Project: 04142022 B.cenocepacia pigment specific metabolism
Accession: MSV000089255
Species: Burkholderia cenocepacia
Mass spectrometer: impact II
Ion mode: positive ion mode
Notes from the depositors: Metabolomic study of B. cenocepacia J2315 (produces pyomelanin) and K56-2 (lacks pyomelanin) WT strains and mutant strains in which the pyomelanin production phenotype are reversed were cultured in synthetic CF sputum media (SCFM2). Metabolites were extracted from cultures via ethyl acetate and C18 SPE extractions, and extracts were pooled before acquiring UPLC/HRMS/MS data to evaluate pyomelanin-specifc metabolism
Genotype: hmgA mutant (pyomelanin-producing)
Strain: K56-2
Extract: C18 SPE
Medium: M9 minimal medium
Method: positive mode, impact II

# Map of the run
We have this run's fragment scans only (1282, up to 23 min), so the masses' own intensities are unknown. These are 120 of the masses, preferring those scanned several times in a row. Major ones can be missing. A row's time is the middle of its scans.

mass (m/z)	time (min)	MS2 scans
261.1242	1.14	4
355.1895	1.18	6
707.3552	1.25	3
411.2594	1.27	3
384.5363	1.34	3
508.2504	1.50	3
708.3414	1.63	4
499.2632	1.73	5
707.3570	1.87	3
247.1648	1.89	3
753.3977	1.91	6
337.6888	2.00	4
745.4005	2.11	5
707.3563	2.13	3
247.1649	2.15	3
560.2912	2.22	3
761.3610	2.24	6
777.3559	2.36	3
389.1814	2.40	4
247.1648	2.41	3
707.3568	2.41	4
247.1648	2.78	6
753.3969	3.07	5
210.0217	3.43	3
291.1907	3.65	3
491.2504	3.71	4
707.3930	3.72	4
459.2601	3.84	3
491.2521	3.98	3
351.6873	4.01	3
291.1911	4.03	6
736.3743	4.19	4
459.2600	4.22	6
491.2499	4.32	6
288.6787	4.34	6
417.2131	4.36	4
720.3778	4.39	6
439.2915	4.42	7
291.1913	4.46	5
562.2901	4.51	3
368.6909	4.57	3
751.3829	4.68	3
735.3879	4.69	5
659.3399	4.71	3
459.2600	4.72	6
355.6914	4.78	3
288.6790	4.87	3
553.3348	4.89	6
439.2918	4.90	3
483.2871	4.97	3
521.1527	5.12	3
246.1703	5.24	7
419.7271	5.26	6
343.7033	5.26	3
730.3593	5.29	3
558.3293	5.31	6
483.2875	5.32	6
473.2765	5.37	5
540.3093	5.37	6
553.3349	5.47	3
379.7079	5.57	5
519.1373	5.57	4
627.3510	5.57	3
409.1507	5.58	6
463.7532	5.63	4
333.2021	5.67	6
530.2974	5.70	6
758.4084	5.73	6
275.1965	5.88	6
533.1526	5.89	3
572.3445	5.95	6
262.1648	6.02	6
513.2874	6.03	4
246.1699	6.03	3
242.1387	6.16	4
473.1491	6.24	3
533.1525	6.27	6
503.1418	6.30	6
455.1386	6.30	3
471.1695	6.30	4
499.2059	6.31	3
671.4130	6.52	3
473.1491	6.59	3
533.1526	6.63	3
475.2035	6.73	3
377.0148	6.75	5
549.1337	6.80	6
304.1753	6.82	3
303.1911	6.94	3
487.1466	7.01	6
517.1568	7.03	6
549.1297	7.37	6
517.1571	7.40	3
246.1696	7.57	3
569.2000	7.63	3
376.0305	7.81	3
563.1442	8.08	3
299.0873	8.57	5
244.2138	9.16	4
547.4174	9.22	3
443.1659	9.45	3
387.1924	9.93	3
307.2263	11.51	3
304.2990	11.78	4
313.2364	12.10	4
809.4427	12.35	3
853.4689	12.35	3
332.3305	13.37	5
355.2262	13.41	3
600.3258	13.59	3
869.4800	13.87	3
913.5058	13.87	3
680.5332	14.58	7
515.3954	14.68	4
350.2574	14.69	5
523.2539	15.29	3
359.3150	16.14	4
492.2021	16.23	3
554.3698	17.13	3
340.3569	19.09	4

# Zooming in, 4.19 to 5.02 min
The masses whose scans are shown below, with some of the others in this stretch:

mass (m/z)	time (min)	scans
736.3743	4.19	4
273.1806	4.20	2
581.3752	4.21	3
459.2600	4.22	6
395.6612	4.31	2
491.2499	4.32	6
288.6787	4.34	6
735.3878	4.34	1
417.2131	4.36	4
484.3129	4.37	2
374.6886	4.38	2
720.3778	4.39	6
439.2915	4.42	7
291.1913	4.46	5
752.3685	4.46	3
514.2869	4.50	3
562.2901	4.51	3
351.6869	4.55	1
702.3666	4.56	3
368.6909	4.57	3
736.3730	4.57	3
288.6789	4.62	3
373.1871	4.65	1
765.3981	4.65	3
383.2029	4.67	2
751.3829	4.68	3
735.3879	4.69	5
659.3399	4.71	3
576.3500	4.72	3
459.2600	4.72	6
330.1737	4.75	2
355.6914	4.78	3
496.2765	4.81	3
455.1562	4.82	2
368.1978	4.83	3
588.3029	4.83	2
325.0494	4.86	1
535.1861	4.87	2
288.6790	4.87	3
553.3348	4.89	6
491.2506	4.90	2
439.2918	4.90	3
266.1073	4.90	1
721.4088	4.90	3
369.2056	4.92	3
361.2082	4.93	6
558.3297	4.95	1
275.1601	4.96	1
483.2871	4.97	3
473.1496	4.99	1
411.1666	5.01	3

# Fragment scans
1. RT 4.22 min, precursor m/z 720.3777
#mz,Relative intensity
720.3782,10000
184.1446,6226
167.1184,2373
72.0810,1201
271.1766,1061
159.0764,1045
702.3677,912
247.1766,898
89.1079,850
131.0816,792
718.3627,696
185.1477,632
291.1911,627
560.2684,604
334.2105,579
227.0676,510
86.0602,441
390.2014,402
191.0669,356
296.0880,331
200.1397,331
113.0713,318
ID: Ion formula probably C30H54N7O13+.
Fragment ions:
- 720.3782 = C30H54N7O13+ (precursor)
- 702.3677 = C30H52N7O12+ (loss of H2O)
- 390.2014 = C20H28N3O5+
- 291.1911 = C13H27N2O5+
- 271.1766 = C12H23N4O3+
- 247.1766 = C10H23N4O3+
- 227.0676 = C10H7N6O+
- 200.1397 = C9H18N3O2+
- 184.1446 = C9H18N3O+
- 167.1184 = C9H15N2O+
- 159.0764 = C6H11N2O3+
- 131.0816 = C5H11N2O2+
- 113.0713 = C5H9N2O+
- 89.1079 = C4H13N2+
- 86.0602 = C4H8NO+
- 72.0810 = C4H10N+

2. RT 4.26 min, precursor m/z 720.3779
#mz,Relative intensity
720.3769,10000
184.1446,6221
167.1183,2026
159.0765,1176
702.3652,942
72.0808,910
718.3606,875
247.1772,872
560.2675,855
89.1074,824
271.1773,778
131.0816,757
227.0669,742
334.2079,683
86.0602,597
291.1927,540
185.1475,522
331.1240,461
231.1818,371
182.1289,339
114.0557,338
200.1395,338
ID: Ion formula probably C30H54N7O13+.
Fragment ions:
- 720.3769 = C30H54N7O13+ (precursor)
- 702.3652 = C30H52N7O12+ (loss of H2O)
- 334.2079 = C13H28N5O5+
- 291.1927 = C14H23N6O+
- 231.1818 = C10H23N4O2+
- 200.1395 = C9H18N3O2+
- 184.1446 = C9H18N3O+
- 182.1289 = C9H16N3O+
- 167.1183 = C9H15N2O+
- 159.0765 = C6H11N2O3+
- 131.0816 = C5H11N2O2+
- 114.0557 = C5H8NO2+
- 89.1074 = C4H13N2+
- 86.0602 = C4H8NO+
- 72.0808 = C4H10N+

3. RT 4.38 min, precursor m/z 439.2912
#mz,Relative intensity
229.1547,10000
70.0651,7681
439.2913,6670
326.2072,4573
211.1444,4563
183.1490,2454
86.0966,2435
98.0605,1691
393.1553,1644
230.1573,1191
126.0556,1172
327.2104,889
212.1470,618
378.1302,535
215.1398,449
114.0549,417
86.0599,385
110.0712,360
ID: Ion C22H39N4O5+, likely [M+H]+ of C22H38N4O5; structure open. Likely class: Polypeptides.
Fragment ions:
- 439.2913 = C22H39N4O5+ (precursor)
- 326.2072 = C16H28N3O4+
- 229.1547 = C11H21N2O3+
- 211.1444 = C11H19N2O2+
- 183.1490 = C10H19N2O+
- 126.0556 = C6H8NO2+
- 114.0549 = C5H8NO2+
- 98.0605 = C5H8NO+
- 86.0966 = C5H12N+
- 70.0651 = C4H8N+
Chance of each structure for C22H38N4O5 [M+H]+:
- 0.04 CC(C)CC(N)C(=O)N1CCCC1C(=O)N1CCCC1C(=O)NC(CC(C)C)C(=O)O
- 0.04 CCC(C)C(NC(=O)C1CCCN1C(=O)C1CCCN1C(=O)C(N)CC(C)C)C(=O)O (in silico)
- 0.03 CCC(C)C(N)C(=O)N1CCCC1C(=O)N1CCCC1C(=O)NC(C(=O)O)C(C)CC (in silico)
- 0.03 CCC(C)C(N)C(=O)N1CCCC1C(=O)N1CCCC1C(=O)NC(CC(C)C)C(=O)O (in silico)
- 0.86 not listed

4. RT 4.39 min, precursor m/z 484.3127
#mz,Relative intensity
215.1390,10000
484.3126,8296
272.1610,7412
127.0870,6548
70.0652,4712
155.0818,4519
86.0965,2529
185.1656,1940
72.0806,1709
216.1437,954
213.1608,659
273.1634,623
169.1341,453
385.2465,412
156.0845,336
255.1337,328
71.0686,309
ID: Ion C23H42N5O6+, likely [M+H]+ of C23H41N5O6; structure open.
Fragment ions:
- 484.3126 = C23H42N5O6+ (precursor)
- 272.1610 = C12H22N3O4+
- 215.1390 = C10H19N2O3+
- 185.1656 = C10H21N2O+
- 169.1341 = C9H17N2O+
- 155.0818 = C7H11N2O2+
- 127.0870 = C6H11N2O+
- 86.0965 = C5H12N+
- 72.0806 = C4H10N+
- 70.0652 = C4H8N+
Chance of each structure for C23H41N5O6 [M+H]+:
- 0.47 CC(C)CC(NC(=O)C(N)C(C)C)C(=O)NCC(=O)N1CCCC1C(=O)NC(C(=O)O)C(C)C
- 0.04 CCC(C)C(NC(=O)C(N)C(C)C)C(=O)NCC(=O)N1CCCC1C(=O)NC(C(=O)O)C(C)C (in silico)
- 0.04 CCC(C)C(N)C(=O)NC(C(=O)NCC(=O)N1CCCC1C(=O)NC(C(=O)O)C(C)C)C(C)C (in silico)
- 0.45 not listed

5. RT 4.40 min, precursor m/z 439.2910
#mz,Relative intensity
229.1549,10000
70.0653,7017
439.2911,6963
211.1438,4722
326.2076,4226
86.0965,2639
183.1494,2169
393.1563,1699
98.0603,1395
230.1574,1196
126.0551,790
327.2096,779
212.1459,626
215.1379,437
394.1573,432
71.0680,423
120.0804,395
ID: Ion C22H39N4O5+, likely [M+H]+ of C22H38N4O5; structure open. Likely class: Polypeptides.
Fragment ions:
- 439.2911 = C22H39N4O5+ (precursor)
- 326.2076 = C16H28N3O4+
- 229.1549 = C11H21N2O3+
- 215.1379 = C10H19N2O3+
- 211.1438 = C11H19N2O2+
- 183.1494 = C10H19N2O+
- 126.0551 = C6H8NO2+
- 98.0603 = C5H8NO+
- 86.0965 = C5H12N+
- 70.0653 = C4H8N+
Chance of each structure for C22H38N4O5 [M+H]+:
- 0.04 CC(C)CC(N)C(=O)N1CCCC1C(=O)N1CCCC1C(=O)NC(CC(C)C)C(=O)O
- 0.04 CCC(C)C(NC(=O)C1CCCN1C(=O)C1CCCN1C(=O)C(N)CC(C)C)C(=O)O (in silico)
- 0.03 CCC(C)C(N)C(=O)N1CCCC1C(=O)N1CCCC1C(=O)NC(C(=O)O)C(C)CC (in silico)
- 0.03 CCC(C)C(N)C(=O)N1CCCC1C(=O)N1CCCC1C(=O)NC(CC(C)C)C(=O)O (in silico)
- 0.86 not listed

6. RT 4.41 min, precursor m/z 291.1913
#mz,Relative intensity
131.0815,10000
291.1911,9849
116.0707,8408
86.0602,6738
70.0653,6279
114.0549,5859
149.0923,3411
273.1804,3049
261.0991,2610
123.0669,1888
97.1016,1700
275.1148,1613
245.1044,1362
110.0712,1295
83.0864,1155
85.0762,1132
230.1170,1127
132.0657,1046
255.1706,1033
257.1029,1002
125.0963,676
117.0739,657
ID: Ion C13H27N2O5+, likely [M+H]+ of C13H26N2O5; structure open. Likely class: Carboxylic acids and derivatives.
Fragment ions:
- 291.1911 = C13H27N2O5+ (precursor)
- 273.1804 = C13H25N2O4+ (loss of H2O)
- 255.1706 = C13H23N2O3+ (loss of 2 H2O)
- 149.0923 = C5H13N2O3+
- 132.0657 = C5H10NO3+
- 131.0815 = C5H11N2O2+
- 125.0963 = C8H13O+
- 123.0669 = C7H9NO+•
- 116.0707 = C5H10NO2+
- 114.0549 = C5H8NO2+
- 97.1016 = C7H13+
- 86.0602 = C4H8NO+
- 85.0762 = C4H9N2+
- 70.0653 = C4H8N+
Chance of each structure for C13H26N2O5 [M+H]+:
- 0.16 CCCCCC(O)CC(=O)N(O)CCCC(N)C(=O)O (in silico)
- 0.84 not listed

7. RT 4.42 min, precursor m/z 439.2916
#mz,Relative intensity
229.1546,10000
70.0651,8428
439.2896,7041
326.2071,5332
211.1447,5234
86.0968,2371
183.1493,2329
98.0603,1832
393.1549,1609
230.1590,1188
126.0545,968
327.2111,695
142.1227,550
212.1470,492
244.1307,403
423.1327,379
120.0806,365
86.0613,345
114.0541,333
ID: Ion C22H39N4O5+, likely [M+H]+ of C22H38N4O5; structure open. Likely class: Polypeptides.
Fragment ions:
- 439.2896 = C22H39N4O5+ (precursor)
- 326.2071 = C16H28N3O4+
- 229.1546 = C11H21N2O3+
- 211.1447 = C11H19N2O2+
- 183.1493 = C10H19N2O+
- 142.1227 = C8H16NO+
- 126.0545 = C6H8NO2+
- 98.0603 = C5H8NO+
- 86.0968 = C5H12N+
- 70.0651 = C4H8N+
Chance of each structure for C22H38N4O5 [M+H]+:
- 0.04 CC(C)CC(N)C(=O)N1CCCC1C(=O)N1CCCC1C(=O)NC(CC(C)C)C(=O)O
- 0.04 CCC(C)C(NC(=O)C1CCCN1C(=O)C1CCCN1C(=O)C(N)CC(C)C)C(=O)O (in silico)
- 0.03 CCC(C)C(N)C(=O)N1CCCC1C(=O)N1CCCC1C(=O)NC(C(=O)O)C(C)CC (in silico)
- 0.03 CCC(C)C(N)C(=O)N1CCCC1C(=O)N1CCCC1C(=O)NC(CC(C)C)C(=O)O (in silico)
- 0.86 not listed

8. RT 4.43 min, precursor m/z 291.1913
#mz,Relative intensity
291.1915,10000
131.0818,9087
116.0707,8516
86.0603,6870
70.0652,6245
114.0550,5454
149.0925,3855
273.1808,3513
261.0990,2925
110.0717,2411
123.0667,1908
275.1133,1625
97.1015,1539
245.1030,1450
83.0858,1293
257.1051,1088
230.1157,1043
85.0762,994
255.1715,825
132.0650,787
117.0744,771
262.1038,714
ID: Ion C13H27N2O5+, likely [M+H]+ of C13H26N2O5; structure open. Likely class: Carboxylic acids and derivatives.
Fragment ions:
- 291.1915 = C13H27N2O5+ (precursor)
- 273.1808 = C13H25N2O4+ (loss of H2O)
- 149.0925 = C5H13N2O3+
- 132.0650 = C5H10NO3+
- 131.0818 = C5H11N2O2+
- 116.0707 = C5H10NO2+
- 114.0550 = C5H8NO2+
- 97.1015 = C7H13+
- 86.0603 = C4H8NO+
- 85.0762 = C4H9N2+
- 83.0858 = C6H11+
- 70.0652 = C4H8N+
Chance of each structure for C13H26N2O5 [M+H]+:
- 0.16 CCCCCC(O)CC(=O)N(O)CCCC(N)C(=O)O (in silico)
- 0.84 not listed

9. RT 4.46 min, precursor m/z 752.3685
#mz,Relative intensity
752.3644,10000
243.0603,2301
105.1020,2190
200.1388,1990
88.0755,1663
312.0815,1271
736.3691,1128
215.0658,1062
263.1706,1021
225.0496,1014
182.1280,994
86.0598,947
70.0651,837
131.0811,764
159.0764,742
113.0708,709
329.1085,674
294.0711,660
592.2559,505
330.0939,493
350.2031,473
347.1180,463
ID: Best formula C40H46FN9O5 as [M+H]+; not identified further.
Fragment ions:
- 752.3644 = C40H47FN9O5+ (precursor)
- 329.1085 = C21H14FN2O+
- 263.1706 = C10H23N4O4+
- 215.0658 = C8H11N2O5+
- 200.1388 = C9H18N3O2+
- 182.1280 = C9H16N3O+
- 159.0764 = C6H11N2O3+
- 131.0811 = C5H11N2O2+
- 113.0708 = C5H9N2O+
- 105.1020 = C4H13N2O+
- 88.0755 = C4H10NO+
- 86.0598 = C4H8NO+
- 70.0651 = C4H8N+

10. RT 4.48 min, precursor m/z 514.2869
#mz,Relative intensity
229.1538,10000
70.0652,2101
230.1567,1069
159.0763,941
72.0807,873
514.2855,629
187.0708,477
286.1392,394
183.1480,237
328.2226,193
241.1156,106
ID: Ion C23H40N5O8+, likely [M+H]+ of C23H39N5O8; structure open.
Fragment ions:
- 514.2855 = C23H40N5O8+ (precursor)
- 229.1538 = C11H21N2O3+
- 187.0708 = C7H11N2O4+
- 159.0763 = C6H11N2O3+
- 72.0807 = C4H10N+
- 70.0652 = C4H8N+

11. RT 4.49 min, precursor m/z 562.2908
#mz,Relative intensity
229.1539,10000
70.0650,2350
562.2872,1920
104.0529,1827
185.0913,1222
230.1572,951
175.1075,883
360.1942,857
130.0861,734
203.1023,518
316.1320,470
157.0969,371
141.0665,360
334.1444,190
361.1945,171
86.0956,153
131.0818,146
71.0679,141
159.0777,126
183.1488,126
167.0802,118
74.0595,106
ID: Ion C24H44N5O8S+, likely [M+H]+ of C24H43N5O8S; structure open.
Fragment ions:
- 562.2872 = C24H44N5O8S+ (precursor)
- 360.1942 = C16H30N3O4S+
- 316.1320 = C13H22N3O4S+
- 229.1539 = C11H21N2O3+
- 203.1023 = C8H15N2O4+
- 185.0913 = C8H13N2O3+
- 175.1075 = C7H15N2O3+
- 130.0861 = C6H12NO2+
- 104.0529 = C4H10NS+
- 70.0650 = C4H8N+
Chance of each structure for C24H43N5O8S [M+H]+:
- 0.07 CSCCC(NC(=O)C(NC(=O)C(N)C(C)O)C(C)O)C(=O)N1CCCC1C(=O)NC(CC(C)C)C(=O)O (in silico)
- 0.05 CCC(C)C(NC(=O)C1CCCN1C(=O)C(CCSC)NC(=O)C(NC(=O)C(N)C(C)O)C(C)O)C(=O)O (in silico)
- 0.88 not listed

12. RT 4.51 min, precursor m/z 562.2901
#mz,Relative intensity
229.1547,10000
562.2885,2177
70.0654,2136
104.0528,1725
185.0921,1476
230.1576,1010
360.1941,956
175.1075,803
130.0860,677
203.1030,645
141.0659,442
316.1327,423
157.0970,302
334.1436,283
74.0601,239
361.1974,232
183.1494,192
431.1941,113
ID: Ion C24H44N5O8S+, likely [M+H]+ of C24H43N5O8S; structure open.
Fragment ions:
- 562.2885 = C24H44N5O8S+ (precursor)
- 360.1941 = C16H30N3O4S+
- 316.1327 = C13H22N3O4S+
- 229.1547 = C11H21N2O3+
- 203.1030 = C8H15N2O4+
- 185.0921 = C8H13N2O3+
- 175.1075 = C7H15N2O3+
- 141.0659 = C6H9N2O2+
- 130.0860 = C6H12NO2+
- 104.0528 = C4H10NS+
- 70.0654 = C4H8N+
Chance of each structure for C24H43N5O8S [M+H]+:
- 0.07 CSCCC(NC(=O)C(NC(=O)C(N)C(C)O)C(C)O)C(=O)N1CCCC1C(=O)NC(CC(C)C)C(=O)O (in silico)
- 0.05 CCC(C)C(NC(=O)C1CCCN1C(=O)C(CCSC)NC(=O)C(NC(=O)C(N)C(C)O)C(C)O)C(=O)O (in silico)
- 0.88 not listed

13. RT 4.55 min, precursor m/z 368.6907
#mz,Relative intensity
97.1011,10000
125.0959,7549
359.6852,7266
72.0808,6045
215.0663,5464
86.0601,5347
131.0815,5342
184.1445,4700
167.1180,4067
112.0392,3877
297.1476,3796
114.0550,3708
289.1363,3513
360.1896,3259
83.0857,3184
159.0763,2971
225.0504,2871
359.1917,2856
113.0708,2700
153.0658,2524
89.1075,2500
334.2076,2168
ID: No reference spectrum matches. No confident formula. Low-mass fragments fit 167.1180 C9H15N2O+, 159.0763 C6H11N2O3+, 153.0658 C7H9N2O2+, 131.0815 C5H11N2O2+, 125.0959 C8H13O+, 114.0550 C5H8NO2+, 113.0708 C5H9N2O+, 112.0392 C5H6NO2+, 97.1011 C7H13+, 89.1075 C4H13N2+, 86.0601 C4H8NO+, 83.0857 C6H11+, 72.0808 C4H10N+.

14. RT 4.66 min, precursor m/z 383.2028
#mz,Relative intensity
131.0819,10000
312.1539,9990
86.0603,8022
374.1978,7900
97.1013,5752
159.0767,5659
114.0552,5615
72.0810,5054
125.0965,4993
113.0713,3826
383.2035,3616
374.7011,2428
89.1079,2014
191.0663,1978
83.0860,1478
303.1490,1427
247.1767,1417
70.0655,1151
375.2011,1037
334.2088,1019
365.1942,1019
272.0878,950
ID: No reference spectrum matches. Ranked ion formulas (unconfirmed): C16H27N6O5+ 0.76. The first would be C16H26N6O5 as [M+H]+. Assuming C16H27N6O5+: assigned ions: 247.1767 C10H23N4O3+, 159.0767 C6H11N2O3+, 131.0819 C5H11N2O2+, 125.0965 C8H13O+, 114.0552 C5H8NO2+, 113.0713 C5H9N2O+, 97.1013 C7H13+, 89.1079 C4H13N2+, 86.0603 C4H8NO+, 83.0860 C6H11+, 72.0810 C4H10N+, 70.0655 C4H8N+.

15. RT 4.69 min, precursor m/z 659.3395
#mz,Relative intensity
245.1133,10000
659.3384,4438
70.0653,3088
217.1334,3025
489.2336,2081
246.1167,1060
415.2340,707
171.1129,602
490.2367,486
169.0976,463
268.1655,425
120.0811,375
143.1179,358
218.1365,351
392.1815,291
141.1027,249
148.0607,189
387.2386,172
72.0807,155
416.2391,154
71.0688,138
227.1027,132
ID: Likely CC(NC(=O)C(N)C(C)C)C(=O)N1CCCC1C(=O)NC(Cc1ccccc1)C(=O)N1CCCC1C(=O)NC(CCC(=O)O)C(=O)O or a close isomer (C32H46N6O9, [M+H]+). Likely class: Carboxylic acids and derivatives.
Fragment ions:
- 659.3384 = C32H47N6O9+ (precursor)
- 489.2336 = C24H33N4O7+
- 415.2340 = C22H31N4O4+
- 268.1655 = C13H22N3O3+
- 217.1334 = C13H17N2O+
- 171.1129 = C8H15N2O2+
- 169.0976 = C8H13N2O2+
- 70.0653 = C4H8N+

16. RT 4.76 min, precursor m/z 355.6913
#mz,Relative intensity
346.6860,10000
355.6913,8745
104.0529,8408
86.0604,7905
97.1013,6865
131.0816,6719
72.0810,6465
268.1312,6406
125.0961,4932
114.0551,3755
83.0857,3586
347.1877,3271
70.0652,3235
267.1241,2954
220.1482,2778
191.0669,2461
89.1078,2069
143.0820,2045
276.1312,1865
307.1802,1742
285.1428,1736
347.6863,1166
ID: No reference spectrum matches. No confident formula. Low-mass fragments fit 131.0816 C5H11N2O2+, 125.0961 C8H13O+, 114.0551 C5H8NO2+, 97.1013 C7H13+, 89.1078 C4H13N2+, 86.0604 C4H8NO+, 83.0857 C6H11+, 72.0810 C4H10N+, 70.0652 C4H8N+.

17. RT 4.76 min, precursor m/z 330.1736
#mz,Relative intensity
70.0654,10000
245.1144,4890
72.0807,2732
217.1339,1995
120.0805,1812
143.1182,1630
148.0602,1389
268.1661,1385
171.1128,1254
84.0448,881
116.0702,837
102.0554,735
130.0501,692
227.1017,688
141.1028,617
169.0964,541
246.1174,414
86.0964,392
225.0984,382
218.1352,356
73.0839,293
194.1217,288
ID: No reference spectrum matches. No confident formula. Low-mass fragments fit 171.1128 C8H15N2O2+, 148.0602 C5H10NO4+, 143.1182 C7H15N2O+, 130.0501 C5H8NO3+, 120.0805 C8H10N+, 116.0702 C5H10NO2+, 102.0554 C4H8NO2+, 84.0448 C4H6NO+, 72.0807 C4H10N+, 70.0654 C4H8N+.

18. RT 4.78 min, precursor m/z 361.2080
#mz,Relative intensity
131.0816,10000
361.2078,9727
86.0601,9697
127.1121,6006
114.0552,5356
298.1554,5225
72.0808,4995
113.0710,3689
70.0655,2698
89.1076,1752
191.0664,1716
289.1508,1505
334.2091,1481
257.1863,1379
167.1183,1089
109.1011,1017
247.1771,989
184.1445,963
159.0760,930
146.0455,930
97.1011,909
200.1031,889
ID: Ion formula probably C15H29N4O6+. This spectrum alone may not be enough to confirm it.
Fragment ions:
- 361.2078 = C15H29N4O6+ (precursor)
- 289.1508 = C11H21N4O5+ (loss of C4H8O)
- 257.1863 = C13H25N2O3+
- 200.1031 = C8H14N3O3+
- 191.0664 = C6H11N2O5+
- 184.1445 = C9H18N3O+
- 167.1183 = C9H15N2O+
- 159.0760 = C6H11N2O3+
- 146.0455 = C5H8NO4+
- 131.0816 = C5H11N2O2+
- 127.1121 = C8H15O+
- 114.0552 = C5H8NO2+
- 113.0710 = C5H9N2O+
- 109.1011 = C8H13+
- 97.1011 = C7H13+
- 89.1076 = C4H13N2+
- 86.0601 = C4H8NO+
- 72.0808 = C4H10N+
- 70.0655 = C4H8N+
Chance of each structure for C15H28N4O6 [M+H]+:
- 0.17 Ile-Gln-Thr, CCC(C)C(N)C(=O)NC(CCC(N)=O)C(=O)NC(C(=O)O)C(C)O
- 0.05 Leu-Gln-Thr, CC(C)CC(N)C(=O)NC(CCC(N)=O)C(=O)NC(C(=O)O)C(C)O
- 0.78 not listed

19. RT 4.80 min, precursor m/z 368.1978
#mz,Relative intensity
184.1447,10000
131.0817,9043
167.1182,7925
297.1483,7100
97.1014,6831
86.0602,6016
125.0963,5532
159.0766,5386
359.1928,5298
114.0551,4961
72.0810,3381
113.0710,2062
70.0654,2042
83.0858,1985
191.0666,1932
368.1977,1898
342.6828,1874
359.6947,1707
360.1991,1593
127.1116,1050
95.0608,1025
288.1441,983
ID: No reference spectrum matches. No confident formula. Low-mass fragments fit 167.1182 C9H15N2O+, 159.0766 C6H11N2O3+, 131.0817 C5H11N2O2+, 127.1116 C8H15O+, 125.0963 C8H13O+, 114.0551 C5H8NO2+, 113.0710 C5H9N2O+, 97.1014 C7H13+, 95.0608 C5H7N2+, 86.0602 C4H8NO+, 83.0858 C6H11+, 72.0810 C4H10N+, 70.0654 C4H8N+.

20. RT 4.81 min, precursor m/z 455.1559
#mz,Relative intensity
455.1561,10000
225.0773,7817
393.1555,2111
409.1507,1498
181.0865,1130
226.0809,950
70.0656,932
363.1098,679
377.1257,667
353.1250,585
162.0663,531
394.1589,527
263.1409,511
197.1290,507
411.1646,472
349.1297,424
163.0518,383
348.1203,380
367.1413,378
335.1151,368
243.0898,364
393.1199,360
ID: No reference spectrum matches. No confident formula. Losses from the precursor: CH2O2 to 409.1507. Low-mass fragments fit 70.0656 C4H8N+.

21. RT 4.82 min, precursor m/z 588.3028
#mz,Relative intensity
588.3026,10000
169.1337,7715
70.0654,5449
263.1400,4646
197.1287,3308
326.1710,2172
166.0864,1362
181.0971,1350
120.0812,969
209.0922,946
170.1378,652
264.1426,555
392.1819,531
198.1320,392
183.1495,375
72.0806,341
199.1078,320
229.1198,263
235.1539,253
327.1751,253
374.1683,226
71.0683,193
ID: Likely CC(C)C(NC(=O)C1CCCN1)C(=O)NC(CCC(=O)O)C(=O)N1CCCC1C(=O)NC(Cc1ccccc1)C(=O)O or a close isomer (C29H41N5O8, [M+H]+). Likely class: Polypeptides.
Fragment ions:
- 588.3026 = C29H42N5O8+ (precursor)
- 392.1819 = C19H26N3O6+
- 326.1710 = C15H24N3O5+
- 209.0922 = C10H13N2O3+
- 199.1078 = C9H15N2O3+
- 197.1287 = C10H17N2O2+
- 183.1495 = C10H19N2O+
- 181.0971 = C9H13N2O2+
- 169.1337 = C9H17N2O+
- 166.0864 = C9H12NO2+
- 120.0812 = C8H10N+
- 72.0806 = C4H10N+
- 70.0654 = C4H8N+

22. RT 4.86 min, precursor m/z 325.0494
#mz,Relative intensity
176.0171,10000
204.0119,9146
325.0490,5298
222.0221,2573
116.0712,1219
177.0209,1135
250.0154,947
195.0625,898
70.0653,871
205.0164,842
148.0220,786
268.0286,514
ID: Ion C13H13N2O6S+, likely [M+H]+ of C13H12N2O6S; structure open.
Fragment ions:
- 325.0490 = C13H13N2O6S+ (precursor)
- 222.0221 = C10H8NO3S+
- 204.0119 = C10H6NO2S+
- 176.0171 = C9H6NOS+
- 148.0220 = C8H6NS+
- 70.0653 = C4H8N+

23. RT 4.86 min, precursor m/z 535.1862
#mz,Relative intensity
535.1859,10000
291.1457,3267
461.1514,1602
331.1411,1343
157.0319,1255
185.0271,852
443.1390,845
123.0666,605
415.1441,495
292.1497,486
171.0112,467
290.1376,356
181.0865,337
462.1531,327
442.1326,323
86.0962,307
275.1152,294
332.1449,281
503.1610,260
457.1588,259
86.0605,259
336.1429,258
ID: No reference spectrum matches. No confident formula. Low-mass fragments fit 123.0666 C5H7N4+, 86.0962 C5H12N+, 86.0605 C4H8NO+.

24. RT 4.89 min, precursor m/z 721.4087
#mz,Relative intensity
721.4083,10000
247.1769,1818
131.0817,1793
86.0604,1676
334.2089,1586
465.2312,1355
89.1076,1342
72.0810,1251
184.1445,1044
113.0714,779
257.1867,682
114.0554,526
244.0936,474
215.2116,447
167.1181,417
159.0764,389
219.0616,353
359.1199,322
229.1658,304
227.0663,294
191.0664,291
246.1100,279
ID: Ion formula probably C30H57N8O12+.
Fragment ions:
- 721.4083 = C30H57N8O12+ (precursor)
- 334.2089 = C13H28N5O5+
- 247.1769 = C10H23N4O3+
- 246.1100 = C10H12N7O+
- 244.0936 = C10H10N7O+
- 229.1658 = C10H21N4O2+
- 215.2116 = C12H27N2O+
- 184.1445 = C9H18N3O+
- 167.1181 = C9H15N2O+
- 159.0764 = C6H11N2O3+
- 131.0817 = C5H11N2O2+
- 114.0554 = C5H8NO2+
- 113.0714 = C5H9N2O+
- 89.1076 = C4H13N2+
- 86.0604 = C4H8NO+
- 72.0810 = C4H10N+

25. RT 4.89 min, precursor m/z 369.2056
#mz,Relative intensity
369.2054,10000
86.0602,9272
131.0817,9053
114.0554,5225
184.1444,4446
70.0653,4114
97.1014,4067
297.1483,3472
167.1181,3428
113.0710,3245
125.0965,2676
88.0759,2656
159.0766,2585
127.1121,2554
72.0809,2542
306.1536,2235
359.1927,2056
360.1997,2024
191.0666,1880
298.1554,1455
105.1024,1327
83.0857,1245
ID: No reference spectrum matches. No confident formula. Low-mass fragments fit 167.1181 C9H15N2O+, 159.0766 C6H11N2O3+, 131.0817 C5H11N2O2+, 127.1121 C8H15O+, 125.0965 C8H13O+, 114.0554 C5H8NO2+, 113.0710 C5H9N2O+, 105.1024 C4H13N2O+, 97.1014 C7H13+, 88.0759 C4H10NO+, 86.0602 C4H8NO+, 83.0857 C6H11+, 72.0809 C4H10N+, 70.0653 C4H8N+.

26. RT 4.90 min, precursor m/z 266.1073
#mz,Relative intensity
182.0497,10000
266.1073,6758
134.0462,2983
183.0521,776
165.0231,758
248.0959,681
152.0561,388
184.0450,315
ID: [M+H]+ of C11H15N5OS, probably CSc1nc(NCC=C(C)CO)c2[nH]cnc2n1. Likely class: Imidazopyrimidines.
Fragment ions:
- 266.1073 = C11H16N5OS+ (precursor)
- 248.0959 = C11H14N5S+ (loss of H2O)
- 182.0497 = C6H8N5S+ (*Nc1nc(SC)nc2nc[nH]c12)
- 165.0231 = C6H5N4S+ (*c1nc(SC)nc2nc[nH]c12)
- 134.0462 = C5H4N5+
Chance of each structure for C11H15N5OS [M+H]+:
- 0.73 CSc1nc(NCC=C(C)CO)c2[nH]cnc2n1
- 0.27 not listed

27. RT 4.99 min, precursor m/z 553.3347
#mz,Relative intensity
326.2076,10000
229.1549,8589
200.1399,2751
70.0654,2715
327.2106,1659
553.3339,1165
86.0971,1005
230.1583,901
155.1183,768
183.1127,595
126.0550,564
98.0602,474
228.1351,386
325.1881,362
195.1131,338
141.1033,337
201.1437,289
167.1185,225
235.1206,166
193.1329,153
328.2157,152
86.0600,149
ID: [M+H]+ of C26H44N6O7; a weak lead is CCC(C)C(NC(=O)C(N)CC(N)=O)C(=O)N1CCCC1C(=O)N1CCCC1C(=O)NC(CC(C)C)C(=O)O or something close to it. Likely class: Polypeptides.
Fragment ions:
- 553.3339 = C26H45N6O7+ (precursor)
- 326.2076 = C16H28N3O4+
- 229.1549 = C11H21N2O3+
- 200.1399 = C9H18N3O2+
- 183.1127 = C9H15N2O2+
- 155.1183 = C8H15N2O+
- 126.0550 = C6H8NO2+
- 98.0602 = C5H8NO+
- 86.0971 = C5H12N+
- 70.0654 = C4H8N+

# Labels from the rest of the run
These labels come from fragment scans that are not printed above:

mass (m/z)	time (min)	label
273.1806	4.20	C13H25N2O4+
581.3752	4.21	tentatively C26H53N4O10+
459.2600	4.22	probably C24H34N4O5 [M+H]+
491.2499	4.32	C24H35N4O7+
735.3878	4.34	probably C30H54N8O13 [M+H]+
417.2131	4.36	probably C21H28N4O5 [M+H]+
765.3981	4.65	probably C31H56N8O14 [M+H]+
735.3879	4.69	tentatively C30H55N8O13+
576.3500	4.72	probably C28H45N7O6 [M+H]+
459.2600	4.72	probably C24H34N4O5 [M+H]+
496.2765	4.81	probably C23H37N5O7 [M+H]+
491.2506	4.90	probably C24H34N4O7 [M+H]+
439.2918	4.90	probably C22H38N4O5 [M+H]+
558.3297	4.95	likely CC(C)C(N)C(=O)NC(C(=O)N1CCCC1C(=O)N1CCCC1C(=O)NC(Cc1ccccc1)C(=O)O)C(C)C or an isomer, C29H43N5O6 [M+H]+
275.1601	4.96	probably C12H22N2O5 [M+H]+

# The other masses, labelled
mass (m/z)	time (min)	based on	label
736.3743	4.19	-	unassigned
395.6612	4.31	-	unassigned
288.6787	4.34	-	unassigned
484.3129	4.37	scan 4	probably C23H41N5O6 [M+H]+
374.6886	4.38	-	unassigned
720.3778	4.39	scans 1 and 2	tentatively C30H54N7O13+
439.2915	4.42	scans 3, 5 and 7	probably C22H38N4O5 [M+H]+
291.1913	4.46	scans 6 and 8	probably C13H26N2O5 [M+H]+
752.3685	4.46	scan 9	probably C40H46FN9O5 [M+H]+
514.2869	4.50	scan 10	probably C23H39N5O8 [M+H]+
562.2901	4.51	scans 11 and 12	probably C24H43N5O8S [M+H]+
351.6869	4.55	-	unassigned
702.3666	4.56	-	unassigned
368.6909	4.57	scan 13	unassigned
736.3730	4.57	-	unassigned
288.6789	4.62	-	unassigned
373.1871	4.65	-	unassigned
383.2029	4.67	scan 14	unassigned
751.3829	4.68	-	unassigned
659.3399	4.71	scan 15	likely CC(NC(=O)C(N)C(C)C)C(=O)N1CCCC1C(=O)NC(Cc1ccccc1)C(=O)N1CCCC1C(=O)NC(CCC(=O)O)C(=O)O or an isomer, C32H46N6O9 [M+H]+
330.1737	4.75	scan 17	unassigned
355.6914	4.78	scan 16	unassigned
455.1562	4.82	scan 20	unassigned
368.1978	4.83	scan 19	unassigned
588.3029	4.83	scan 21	likely CC(C)C(NC(=O)C1CCCN1)C(=O)NC(CCC(=O)O)C(=O)N1CCCC1C(=O)NC(Cc1ccccc1)C(=O)O or an isomer, C29H41N5O8 [M+H]+
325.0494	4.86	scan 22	probably C13H12N2O6S [M+H]+
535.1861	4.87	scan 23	unassigned
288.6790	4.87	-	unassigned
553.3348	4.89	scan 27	tentatively CCC(C)C(NC(=O)C(N)CC(N)=O)C(=O)N1CCCC1C(=O)N1CCCC1C(=O)NC(CC(C)C)C(=O)O or an isomer, C26H44N6O7 [M+H]+
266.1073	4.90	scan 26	likely CSc1nc(NCC=C(C)CO)c2[nH]cnc2n1, C11H15N5OS [M+H]+
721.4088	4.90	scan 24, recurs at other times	tentatively C30H57N8O12+ (perhaps background, or a peak's tail)
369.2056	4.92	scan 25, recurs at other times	unassigned (perhaps background, or a peak's tail)
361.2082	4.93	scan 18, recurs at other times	tentatively C15H29N4O6+ (perhaps background, or a peak's tail)
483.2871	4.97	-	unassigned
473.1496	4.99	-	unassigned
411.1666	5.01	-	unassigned